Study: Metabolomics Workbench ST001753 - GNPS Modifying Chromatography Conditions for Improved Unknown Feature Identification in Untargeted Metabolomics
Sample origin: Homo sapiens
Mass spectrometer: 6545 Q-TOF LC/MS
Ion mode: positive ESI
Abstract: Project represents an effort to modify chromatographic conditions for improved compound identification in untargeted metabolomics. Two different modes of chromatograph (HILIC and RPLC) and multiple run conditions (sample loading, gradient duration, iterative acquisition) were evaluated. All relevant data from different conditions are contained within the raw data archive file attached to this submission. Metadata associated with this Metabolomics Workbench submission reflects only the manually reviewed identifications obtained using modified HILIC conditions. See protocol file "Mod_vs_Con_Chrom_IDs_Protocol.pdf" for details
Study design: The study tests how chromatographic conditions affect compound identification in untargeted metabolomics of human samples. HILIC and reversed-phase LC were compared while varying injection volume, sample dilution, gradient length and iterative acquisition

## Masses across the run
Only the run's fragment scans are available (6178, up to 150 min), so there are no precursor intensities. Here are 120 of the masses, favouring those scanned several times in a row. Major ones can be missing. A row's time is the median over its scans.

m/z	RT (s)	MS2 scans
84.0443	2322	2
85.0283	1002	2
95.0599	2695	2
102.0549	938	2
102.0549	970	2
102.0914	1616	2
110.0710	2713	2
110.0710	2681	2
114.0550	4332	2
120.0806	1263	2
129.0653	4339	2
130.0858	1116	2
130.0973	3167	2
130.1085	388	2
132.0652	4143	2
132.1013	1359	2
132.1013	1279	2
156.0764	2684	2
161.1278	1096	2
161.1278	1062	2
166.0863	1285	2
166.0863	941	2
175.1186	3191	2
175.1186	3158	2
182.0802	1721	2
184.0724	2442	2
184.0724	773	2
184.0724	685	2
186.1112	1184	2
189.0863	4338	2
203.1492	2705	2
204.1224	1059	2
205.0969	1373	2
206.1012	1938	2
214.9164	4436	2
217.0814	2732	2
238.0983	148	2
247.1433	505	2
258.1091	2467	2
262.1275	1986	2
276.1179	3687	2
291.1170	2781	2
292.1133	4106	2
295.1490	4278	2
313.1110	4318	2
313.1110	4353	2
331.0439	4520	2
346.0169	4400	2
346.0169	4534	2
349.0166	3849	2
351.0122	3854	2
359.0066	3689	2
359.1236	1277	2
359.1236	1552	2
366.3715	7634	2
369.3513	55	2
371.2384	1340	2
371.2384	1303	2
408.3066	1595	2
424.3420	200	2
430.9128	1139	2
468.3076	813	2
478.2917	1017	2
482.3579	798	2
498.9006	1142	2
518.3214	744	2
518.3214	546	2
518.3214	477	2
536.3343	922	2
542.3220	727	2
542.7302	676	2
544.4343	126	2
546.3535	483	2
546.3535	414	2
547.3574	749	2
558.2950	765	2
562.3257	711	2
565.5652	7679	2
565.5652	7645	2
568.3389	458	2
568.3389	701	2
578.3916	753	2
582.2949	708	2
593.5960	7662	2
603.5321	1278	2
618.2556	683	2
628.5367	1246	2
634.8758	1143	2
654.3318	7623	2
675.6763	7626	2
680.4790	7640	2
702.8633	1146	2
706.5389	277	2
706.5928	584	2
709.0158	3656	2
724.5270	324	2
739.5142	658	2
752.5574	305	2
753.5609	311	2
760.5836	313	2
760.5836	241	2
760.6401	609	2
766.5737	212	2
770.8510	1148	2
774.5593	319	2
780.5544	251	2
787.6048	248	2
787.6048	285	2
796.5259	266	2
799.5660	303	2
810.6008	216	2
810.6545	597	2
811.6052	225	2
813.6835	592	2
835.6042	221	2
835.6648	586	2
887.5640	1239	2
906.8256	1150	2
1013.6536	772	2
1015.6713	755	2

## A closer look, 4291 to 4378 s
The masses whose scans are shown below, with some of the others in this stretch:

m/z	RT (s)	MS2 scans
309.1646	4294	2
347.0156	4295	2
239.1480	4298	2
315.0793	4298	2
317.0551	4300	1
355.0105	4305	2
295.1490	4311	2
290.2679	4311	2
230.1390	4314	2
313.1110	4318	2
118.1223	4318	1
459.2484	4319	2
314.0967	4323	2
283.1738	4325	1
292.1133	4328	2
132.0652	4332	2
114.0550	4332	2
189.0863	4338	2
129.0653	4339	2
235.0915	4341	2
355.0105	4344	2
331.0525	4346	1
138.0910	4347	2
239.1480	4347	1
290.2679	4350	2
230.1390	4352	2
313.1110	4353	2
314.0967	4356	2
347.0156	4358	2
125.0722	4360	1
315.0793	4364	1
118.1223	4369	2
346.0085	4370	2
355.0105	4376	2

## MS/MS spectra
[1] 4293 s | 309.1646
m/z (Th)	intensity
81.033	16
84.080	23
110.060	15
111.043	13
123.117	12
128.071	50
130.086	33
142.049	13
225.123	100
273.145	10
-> [M+H]+ of C12H24N2O7; best candidate, uncertain: fructosyl-lysine, NC(CCCCNCC(=O)C(O)C(O)C(O)CO)C(=O)O. Confidence 0.58. Likely class: Carboxylic acids and derivatives.
Fragment ions:
81.033 C5H5O+
84.080 C5H10N+
110.060 C6H8NO+
111.043 C6H7O2+
123.117 C9H15+
128.071 C6H10NO2+
130.086 C6H12NO2+
142.049 C6H8NO3+
225.123 C11H17N2O3+
273.145 C12H21N2O5+ (loss of 2 H2O)
Chance of each structure for C12H24N2O7 [M+H]+:
fructosyl-lysine, NC(CCCCNCC(=O)C(O)C(O)C(O)CO)C(=O)O 0.58
NC(CCCCNCC1(O)OCC(O)C(O)C1O)C(=O)O 0.05
other 0.37

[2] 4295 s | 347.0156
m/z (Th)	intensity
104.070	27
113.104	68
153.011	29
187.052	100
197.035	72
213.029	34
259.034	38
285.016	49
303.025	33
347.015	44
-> Low-mass fragments fit 104.070 C4H10NO2+.

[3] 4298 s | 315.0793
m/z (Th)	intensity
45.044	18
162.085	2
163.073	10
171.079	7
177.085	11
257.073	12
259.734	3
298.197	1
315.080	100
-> [M+Na]+ of C10H16N2O8; best candidate, uncertain: EDTA, O=C(O)CN(CCN(CC(=O)O)CC(=O)O)CC(=O)O. Confidence 0.66. Likely class: Carboxylic acids and derivatives.
Fragment ions:
163.073 C8H12NaO2+
257.073 C8H14N2NaO6+ (loss of C2H2O2)
315.080 C10H16N2NaO8+ (precursor)
Chance of each structure for C10H16N2O8 [M+Na]+:
EDTA, O=C(O)CN(CCN(CC(=O)O)CC(=O)O)CC(=O)O 0.66
other 0.34

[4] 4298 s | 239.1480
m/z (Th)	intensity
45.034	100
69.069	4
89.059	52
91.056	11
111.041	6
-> Tentative composition C10H23O6+. The call may need more than this one scan.

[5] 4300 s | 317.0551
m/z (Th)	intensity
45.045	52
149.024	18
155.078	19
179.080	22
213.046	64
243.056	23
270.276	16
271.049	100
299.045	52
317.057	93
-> Losses from the precursor: H2O to 299.045, CH2O2 to 271.049, C2H2O3 to 243.056.

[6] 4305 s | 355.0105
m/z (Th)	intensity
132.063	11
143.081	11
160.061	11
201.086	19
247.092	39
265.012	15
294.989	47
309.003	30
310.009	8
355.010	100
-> Losses from the precursor: C2H4O2 to 294.989. Low-mass fragments fit 143.081 C6H11N2O2+.

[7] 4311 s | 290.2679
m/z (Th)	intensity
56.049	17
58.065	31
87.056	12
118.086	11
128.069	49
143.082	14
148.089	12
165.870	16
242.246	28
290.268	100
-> Tentative composition C16H36NO3+. This scan alone may not settle the call.

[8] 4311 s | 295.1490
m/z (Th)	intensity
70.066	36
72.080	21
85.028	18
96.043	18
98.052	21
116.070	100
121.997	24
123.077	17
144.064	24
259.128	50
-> Ion C11H23N2O7+, likely [M+H]+ of C11H22N2O7; structure open. Confidence 0.70.
Fragment ions:
70.066 C4H8N+
72.080 C4H10N+
85.028 C4H5O2+
116.070 C5H10NO2+
123.077 C3H11N2O3+
144.064 C6H10NO3+
259.128 C11H19N2O5+ (loss of 2 H2O)

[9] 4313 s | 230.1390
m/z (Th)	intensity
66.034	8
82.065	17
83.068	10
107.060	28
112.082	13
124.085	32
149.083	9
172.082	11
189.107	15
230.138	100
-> Low-mass fragments fit 107.060 C6H7N2+, 82.065 C5H8N+, 66.034 C4H4N+.

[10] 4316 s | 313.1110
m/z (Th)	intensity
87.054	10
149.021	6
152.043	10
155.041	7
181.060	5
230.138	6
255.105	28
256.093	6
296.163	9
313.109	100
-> Ion C10H18N4NaO6+, likely [M+Na]+ of C10H18N4O6; structure open. Confidence 0.75.
Fragment ions:
149.021 C6H6NaO3+
152.043 C4H7N3NaO2+
181.060 C8H9N2O3+
255.105 C8H16N4NaO4+ (loss of C2H2O2)
256.093 C10H14N3O5+
313.109 C10H18N4NaO6+ (precursor)
Chance of each structure for C10H18N4O6 [M+Na]+:
Argininosuccinic acid, N=C(NCCCC(N)C(=O)O)NC(CC(=O)O)C(=O)O 0.07
NC(=O)CN(CCN(CC(N)=O)CC(=O)O)CC(=O)O 0.04
other 0.89

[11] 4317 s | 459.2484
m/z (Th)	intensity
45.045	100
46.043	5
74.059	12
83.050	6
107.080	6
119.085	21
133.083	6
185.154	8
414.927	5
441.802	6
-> Tentative composition C26H31N6O2+. The call may need more than this one scan. Confidence 0.59.
Fragment ions:
83.050 C5H7O+
119.085 C9H11+
185.154 C11H21O2+

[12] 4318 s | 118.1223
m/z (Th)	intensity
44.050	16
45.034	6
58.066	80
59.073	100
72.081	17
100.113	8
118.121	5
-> Likely N,N-Diethylethanolamine, CCN(CC)CCO (C6H15NO, [M+H]+). Confidence 0.80. Likely class: Organonitrogen compounds.
Fragment ions:
44.050 C2H6N+ (loss of C4H10O)
58.066 C3H8N+ (loss of C3H8O)
72.081 C4H10N+ (loss of C2H6O)
100.113 C6H14N+ (loss of H2O)
Chance of each structure for C6H15NO [M+H]+:
N,N-Diethylethanolamine, CCN(CC)CCO 0.80
other 0.20

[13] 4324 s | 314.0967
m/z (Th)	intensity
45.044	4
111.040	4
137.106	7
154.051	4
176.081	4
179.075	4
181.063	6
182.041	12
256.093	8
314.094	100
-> Tentative composition C10H17N3NaO7+. This ion alone may not settle the call. Confidence 0.63.
Fragment ions:
176.081 C9H10N3O+
182.041 C3H8N3O6+
256.093 C10H14N3O5+
314.094 C10H17N3NaO7+ (precursor)

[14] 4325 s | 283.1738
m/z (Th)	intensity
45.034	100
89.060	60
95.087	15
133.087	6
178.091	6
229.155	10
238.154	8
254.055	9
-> Low-mass fragments fit 89.060 C4H9O2+, 45.034 C2H5O+. Possible markers: 89.060 (polyethylene glycol unit). Candidate ion formulas, none certain: C12H27O7+ 0.45.

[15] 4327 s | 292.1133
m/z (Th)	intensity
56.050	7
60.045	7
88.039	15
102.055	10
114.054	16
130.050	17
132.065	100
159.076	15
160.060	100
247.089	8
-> Tentatively NC(=O)CN(CCN(CC(=O)O)CC(=O)O)CC(=O)O or a related isomer (C10H17N3O7, [M+H]+). Confidence 0.51. Likely class: Carboxylic acids and derivatives.
Fragment ions:
56.050 C3H6N+
88.039 C3H6NO2+
102.055 C4H8NO2+
114.054 C5H8NO2+
130.050 C5H8NO3+
132.065 C5H10NO3+
159.076 C6H11N2O3+
160.060 C6H10NO4+
Chance of each structure for C10H17N3O7 [M+H]+:
NC(=O)CN(CCN(CC(=O)O)CC(=O)O)CC(=O)O 0.40
other 0.60

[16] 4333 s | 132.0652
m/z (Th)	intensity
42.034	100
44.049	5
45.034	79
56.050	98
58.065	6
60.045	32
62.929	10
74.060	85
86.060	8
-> Ion formula C5H10NO3+; adduct and structure open. Confidence 0.95.
Fragment ions:
42.034 C2H4N+ (loss of C3H6O3)
44.049 C2H6N+ (loss of C3H4O3)
45.034 C2H5O+ (loss of C3H5NO2)
56.050 C3H6N+ (loss of C2H4O3)
58.065 C3H8N+ (loss of C2H2O3)
60.045 C2H6NO+ (loss of C3H4O2)
74.060 C3H8NO+ (loss of C2H2O2)
86.060 C4H8NO+ (loss of CH2O2)

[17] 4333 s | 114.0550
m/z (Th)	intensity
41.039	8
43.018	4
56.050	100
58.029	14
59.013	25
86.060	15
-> Ion C5H8NO2+, likely [M+H]+ of C5H7NO2; structure open. Confidence 0.87.
Fragment ions:
41.039 C3H5+ (loss of C2H3NO2)
43.018 C2H3O+ (loss of C3H5NO)
56.050 C3H6N+ (loss of C2H2O2)
58.029 C2H4NO+ (loss of C3H4O)
59.013 C2H3O2+ (loss of C3H5N)
86.060 C4H8NO+ (loss of CO)
Chance of each structure for C5H7NO2 [M+H]+:
N-Methylsuccinimide, CN1C(=O)CCC1=O 0.18
2-ethylidene-1,3-oxazolidin-4-one, CC=C1NC(=O)CO1 0.03
other 0.79

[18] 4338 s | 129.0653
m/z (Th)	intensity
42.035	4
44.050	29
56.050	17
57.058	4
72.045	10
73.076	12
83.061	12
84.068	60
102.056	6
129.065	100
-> Ion C5H9N2O2+, likely [M+H]+ of C5H8N2O2; structure open. Confidence 0.95. Likely class: Carboxylic acids and derivatives.
Fragment ions:
44.050 C2H6N+ (loss of C3H3NO2)
56.050 C3H6N+ (loss of C2H3NO2)
72.045 C3H6NO+ (loss of C2H3NO)
73.076 C3H9N2+ (loss of C2O2)
83.061 C4H7N2+ (loss of CH2O2)
102.056 C4H8NO2+ (loss of HCN)
129.065 C5H9N2O2+ (precursor)
Chance of each structure for C5H8N2O2 [M+H]+:
2-(4,5-dihydroimidazol-1-yl)acetic acid, O=C(O)CN1C=NCC1 (in silico) 0.13
1,2,3,6-tetrahydropyrazine-5-carboxylic acid, O=C(O)C1=NCCNC1 0.05
3-methyl-4,5-dihydroimidazole-4-carboxylic acid, CN1C=NCC1C(=O)O 0.04
1-methyl-4,5-dihydroimidazole-4-carboxylic acid, CN1C=NC(C(=O)O)C1 0.04
other 0.74

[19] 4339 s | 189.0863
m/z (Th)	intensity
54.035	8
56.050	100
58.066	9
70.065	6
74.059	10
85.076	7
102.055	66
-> Ion formula C7H13N2O4+; adduct and structure open. May be an in-source fragment. Confidence 1.00.
Fragment ions:
54.035 C3H4N+
56.050 C3H6N+
58.066 C3H8N+
70.065 C4H8N+
74.059 C3H8NO+
85.076 C4H9N2+
102.055 C4H8NO2+ (loss of C3H5NO2)

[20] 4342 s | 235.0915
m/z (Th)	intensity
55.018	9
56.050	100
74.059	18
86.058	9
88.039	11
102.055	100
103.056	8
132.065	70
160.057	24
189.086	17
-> [M+H]+ of C8H14N2O6; best candidate, uncertain: Ethylenediaminetriacetic acid, O=C(O)CNCCN(CC(=O)O)CC(=O)O. Confidence 0.70. Likely class: Carboxylic acids and derivatives.
Fragment ions:
55.018 C3H3O+
56.050 C3H6N+
74.059 C3H8NO+
88.039 C3H6NO2+
102.055 C4H8NO2+
132.065 C5H10NO3+
189.086 C7H13N2O4+ (loss of CH2O2)
Chance of each structure for C8H14N2O6 [M+H]+:
Ethylenediaminetriacetic acid, O=C(O)CNCCN(CC(=O)O)CC(=O)O 0.70
other 0.30

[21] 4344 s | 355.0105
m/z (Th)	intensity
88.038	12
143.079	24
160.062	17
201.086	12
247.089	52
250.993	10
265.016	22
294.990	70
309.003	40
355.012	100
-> Losses from the precursor: C2H4O2 to 294.990. Low-mass fragments fit 88.038 C3H6NO2+.

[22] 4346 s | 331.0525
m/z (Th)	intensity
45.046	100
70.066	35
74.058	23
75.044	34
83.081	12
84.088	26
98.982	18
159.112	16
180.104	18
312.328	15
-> Low-mass fragments fit 75.044 C3H7O2+, 70.066 C4H8N+. Possible markers: 70.066 (proline immonium).

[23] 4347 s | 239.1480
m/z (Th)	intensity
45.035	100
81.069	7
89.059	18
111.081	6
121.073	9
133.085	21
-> Tentative composition C10H23O6+. The call may need more than this one scan.

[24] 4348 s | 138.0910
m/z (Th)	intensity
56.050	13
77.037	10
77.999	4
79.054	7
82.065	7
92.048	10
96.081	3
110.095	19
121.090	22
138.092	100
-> Ion C8H12NO+, likely [M+H]+ of C8H11NO; structure open.

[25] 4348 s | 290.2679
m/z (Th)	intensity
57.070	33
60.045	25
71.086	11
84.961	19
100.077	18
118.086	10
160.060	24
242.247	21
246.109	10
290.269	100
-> Tentative composition C16H36NO3+.

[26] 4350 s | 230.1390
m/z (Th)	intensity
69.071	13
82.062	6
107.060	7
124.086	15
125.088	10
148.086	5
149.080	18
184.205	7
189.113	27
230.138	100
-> Low-mass fragments fit 148.086 C8H10N3+, 124.086 C6H10N3+, 107.060 C6H7N2+.

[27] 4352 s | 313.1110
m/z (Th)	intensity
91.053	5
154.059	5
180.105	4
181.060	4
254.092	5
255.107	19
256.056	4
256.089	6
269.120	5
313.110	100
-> Tentative composition C10H18N4NaO6+. Confidence 0.59. Likely class: Carboxylic acids and derivatives.
Fragment ions:
91.053 C7H7+
154.059 C4H9N3NaO2+
181.060 C8H9N2O3+
256.089 C8H15N3NaO5+ (loss of C2H3NO)
313.110 C10H18N4NaO6+ (precursor)
Chance of each structure for C10H18N4O6 [M+Na]+:
NC(=O)CN(CCN(CC(N)=O)CC(=O)O)CC(=O)O 0.19
other 0.81

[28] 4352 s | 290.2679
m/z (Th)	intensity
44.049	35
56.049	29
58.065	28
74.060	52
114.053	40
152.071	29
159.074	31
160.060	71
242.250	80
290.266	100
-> Low-mass fragments fit 74.060 C3H8NO+, 58.065 C3H8N+, 56.049 C3H6N+, 44.049 C2H6N+.

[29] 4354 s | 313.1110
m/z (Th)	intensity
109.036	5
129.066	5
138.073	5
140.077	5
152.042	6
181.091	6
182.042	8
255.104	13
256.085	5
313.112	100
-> Low-mass fragments fit 129.066 C5H9N2O2+.

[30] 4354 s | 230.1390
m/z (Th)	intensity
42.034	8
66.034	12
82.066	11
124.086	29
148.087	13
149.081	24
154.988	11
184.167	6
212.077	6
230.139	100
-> Tentative composition C12H16N5+. Confidence 0.67.
Fragment ions:
42.034 C2H4N+
66.034 C4H4N+
82.066 C5H8N+
124.086 C6H10N3+
148.087 C8H10N3+ (loss of C4H6N2)
149.081 C7H9N4+ (loss of C5H7N)
230.139 C12H16N5+ (precursor)

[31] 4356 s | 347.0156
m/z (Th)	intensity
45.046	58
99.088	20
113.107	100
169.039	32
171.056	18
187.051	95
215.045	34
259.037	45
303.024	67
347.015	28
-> Low-mass fragments fit 113.107 C6H13N2+.

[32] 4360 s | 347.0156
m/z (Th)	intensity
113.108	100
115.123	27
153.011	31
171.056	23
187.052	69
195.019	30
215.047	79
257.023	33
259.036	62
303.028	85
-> Losses from the precursor: CO2 to 303.028. Low-mass fragments fit 115.123 C6H15N2+, 113.108 C6H13N2+.

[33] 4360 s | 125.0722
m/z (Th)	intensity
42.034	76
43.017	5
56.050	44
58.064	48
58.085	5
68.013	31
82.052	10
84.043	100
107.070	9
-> Low-mass fragments fit 68.013 C3H2NO+, 56.050 C3H6N+, 42.034 C2H4N+.

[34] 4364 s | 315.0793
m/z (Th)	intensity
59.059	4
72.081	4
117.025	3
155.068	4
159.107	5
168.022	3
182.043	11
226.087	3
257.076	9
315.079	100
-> [M+Na]+ of C10H16N2O8; best candidate, uncertain: EDTA, O=C(O)CN(CCN(CC(=O)O)CC(=O)O)CC(=O)O. Confidence 0.58. Likely class: Carboxylic acids and derivatives.
Fragment ions:
59.059 C2H7N2+
72.081 C4H10N+
155.068 C6H12NaO3+
182.043 C6H9NNaO4+
257.076 C10H13N2O6+
315.079 C10H16N2NaO8+ (precursor)
Chance of each structure for C10H16N2O8 [M+Na]+:
EDTA, O=C(O)CN(CCN(CC(=O)O)CC(=O)O)CC(=O)O 0.58
other 0.42

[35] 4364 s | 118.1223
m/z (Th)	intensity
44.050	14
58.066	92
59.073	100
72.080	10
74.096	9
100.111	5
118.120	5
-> Likely N,N-Diethylethanolamine, CCN(CC)CCO (C6H15NO, [M+H]+). Confidence 0.80. Likely class: Organonitrogen compounds.
Fragment ions:
44.050 C2H6N+ (loss of C4H10O)
58.066 C3H8N+ (loss of C3H8O)
72.080 C4H10N+ (loss of C2H6O)
74.096 C4H12N+ (loss of C2H4O)
100.111 C6H14N+ (loss of H2O)
Chance of each structure for C6H15NO [M+H]+:
N,N-Diethylethanolamine, CCN(CC)CCO 0.80
other 0.20

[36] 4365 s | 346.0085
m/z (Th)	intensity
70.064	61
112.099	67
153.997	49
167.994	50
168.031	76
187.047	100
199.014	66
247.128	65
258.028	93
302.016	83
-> Low-mass fragments fit 70.064 C4H8N+. Possible markers: 70.064 (proline immonium).

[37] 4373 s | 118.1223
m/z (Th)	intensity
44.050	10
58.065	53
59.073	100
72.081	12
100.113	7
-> Likely N,N-Diethylethanolamine, CCN(CC)CCO (C6H15NO, [M+H]+). Confidence 0.80. Likely class: Organonitrogen compounds.
Fragment ions:
44.050 C2H6N+ (loss of C4H10O)
58.065 C3H8N+ (loss of C3H8O)
72.081 C4H10N+ (loss of C2H6O)
Chance of each structure for C6H15NO [M+H]+:
N,N-Diethylethanolamine, CCN(CC)CCO 0.80
other 0.20

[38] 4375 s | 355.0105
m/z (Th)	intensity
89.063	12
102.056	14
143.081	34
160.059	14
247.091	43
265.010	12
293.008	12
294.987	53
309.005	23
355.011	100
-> Losses from the precursor: CH2O2 to 309.005. Low-mass fragments fit 143.081 C6H11N2O2+.

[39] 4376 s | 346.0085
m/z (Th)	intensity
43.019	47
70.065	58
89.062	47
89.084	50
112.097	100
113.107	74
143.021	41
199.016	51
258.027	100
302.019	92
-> Losses from the precursor: CO2 to 302.019. Low-mass fragments fit 113.107 C6H13N2+, 70.065 C4H8N+, 43.019 C2H3O+. Possible markers: 70.065 (proline immonium).

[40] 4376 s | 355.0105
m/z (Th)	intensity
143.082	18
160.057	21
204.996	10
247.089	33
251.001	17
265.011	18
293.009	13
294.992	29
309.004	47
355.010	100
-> Losses from the precursor: CH2O2 to 309.004.

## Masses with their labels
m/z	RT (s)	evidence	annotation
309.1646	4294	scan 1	tentatively fructosyl-lysine, C12H24N2O7 [M+H]+
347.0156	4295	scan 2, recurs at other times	unknown (perhaps background, or a peak's tail)
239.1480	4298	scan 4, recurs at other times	tentatively C10H23O6+ (perhaps background, or a peak's tail)
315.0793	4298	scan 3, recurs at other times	tentatively EDTA, C10H16N2O8 [M+Na]+, usually a lab contaminant (perhaps background, or a peak's tail)
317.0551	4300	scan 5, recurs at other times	unknown (perhaps background, or a peak's tail)
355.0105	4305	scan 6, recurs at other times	unknown (perhaps background, or a peak's tail)
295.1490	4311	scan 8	probably C11H22N2O7 [M+H]+
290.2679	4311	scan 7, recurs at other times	tentatively C16H36NO3+ (perhaps background, or a peak's tail)
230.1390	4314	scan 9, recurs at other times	unknown (perhaps background, or a peak's tail)
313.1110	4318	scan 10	probably C10H18N4O6 [M+Na]+
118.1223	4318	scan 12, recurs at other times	likely N,N-Diethylethanolamine, C6H15NO [M+H]+, usually a lab contaminant (perhaps background, or a peak's tail)
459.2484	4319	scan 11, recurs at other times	tentatively C26H31N6O2+ (perhaps background, or a peak's tail)
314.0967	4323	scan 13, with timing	probably [M+Na]+ of the molecule that gives 292.1133 (tentatively NC(=O)CN(CCN(CC(=O)O)CC(=O)O)CC(=O)O or an isomer), usually a lab contaminant
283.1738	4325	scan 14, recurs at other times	unknown (perhaps background, or a peak's tail)
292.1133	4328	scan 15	tentatively NC(=O)CN(CCN(CC(=O)O)CC(=O)O)CC(=O)O or an isomer, C10H17N3O7 [M+H]+, usually a lab contaminant
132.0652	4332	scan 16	C5H10NO3+
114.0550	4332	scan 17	probably C5H7NO2 [M+H]+
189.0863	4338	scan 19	C7H13N2O4+
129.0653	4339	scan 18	probably C5H8N2O2 [M+H]+
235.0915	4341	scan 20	tentatively Ethylenediaminetriacetic acid, C8H14N2O6 [M+H]+
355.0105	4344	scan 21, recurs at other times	unknown (perhaps background, or a peak's tail)
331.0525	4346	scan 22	unknown
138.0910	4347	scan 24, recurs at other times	probably C8H11NO [M+H]+ (perhaps background, or a peak's tail)
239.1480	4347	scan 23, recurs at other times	tentatively C10H23O6+ (perhaps background, or a peak's tail)
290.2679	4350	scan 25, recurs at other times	tentatively C16H36NO3+ (perhaps background, or a peak's tail)
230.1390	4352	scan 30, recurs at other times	tentatively C12H16N5+ (perhaps background, or a peak's tail)
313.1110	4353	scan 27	tentatively C10H18N4NaO6+
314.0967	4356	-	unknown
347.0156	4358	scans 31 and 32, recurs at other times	unknown (perhaps background, or a peak's tail)
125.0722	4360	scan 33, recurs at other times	unknown (perhaps background, or a peak's tail)
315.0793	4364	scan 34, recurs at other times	tentatively EDTA, C10H16N2O8 [M+Na]+, usually a lab contaminant (perhaps background, or a peak's tail)
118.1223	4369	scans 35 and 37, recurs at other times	likely N,N-Diethylethanolamine, C6H15NO [M+H]+, usually a lab contaminant (perhaps background, or a peak's tail)
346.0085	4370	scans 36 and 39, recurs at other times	unknown (perhaps background, or a peak's tail)
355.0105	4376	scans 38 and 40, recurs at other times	unknown (perhaps background, or a peak's tail)

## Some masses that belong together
- At 4328 s, 2 masses probably come from one molecule, tentatively NC(=O)CN(CCN(CC(=O)O)CC(=O)O)CC(=O)O or an isomer (C10H17N3O7), usually a lab contaminant: 292.1133 [M+H]+ and 314.0967 [M+Na]+.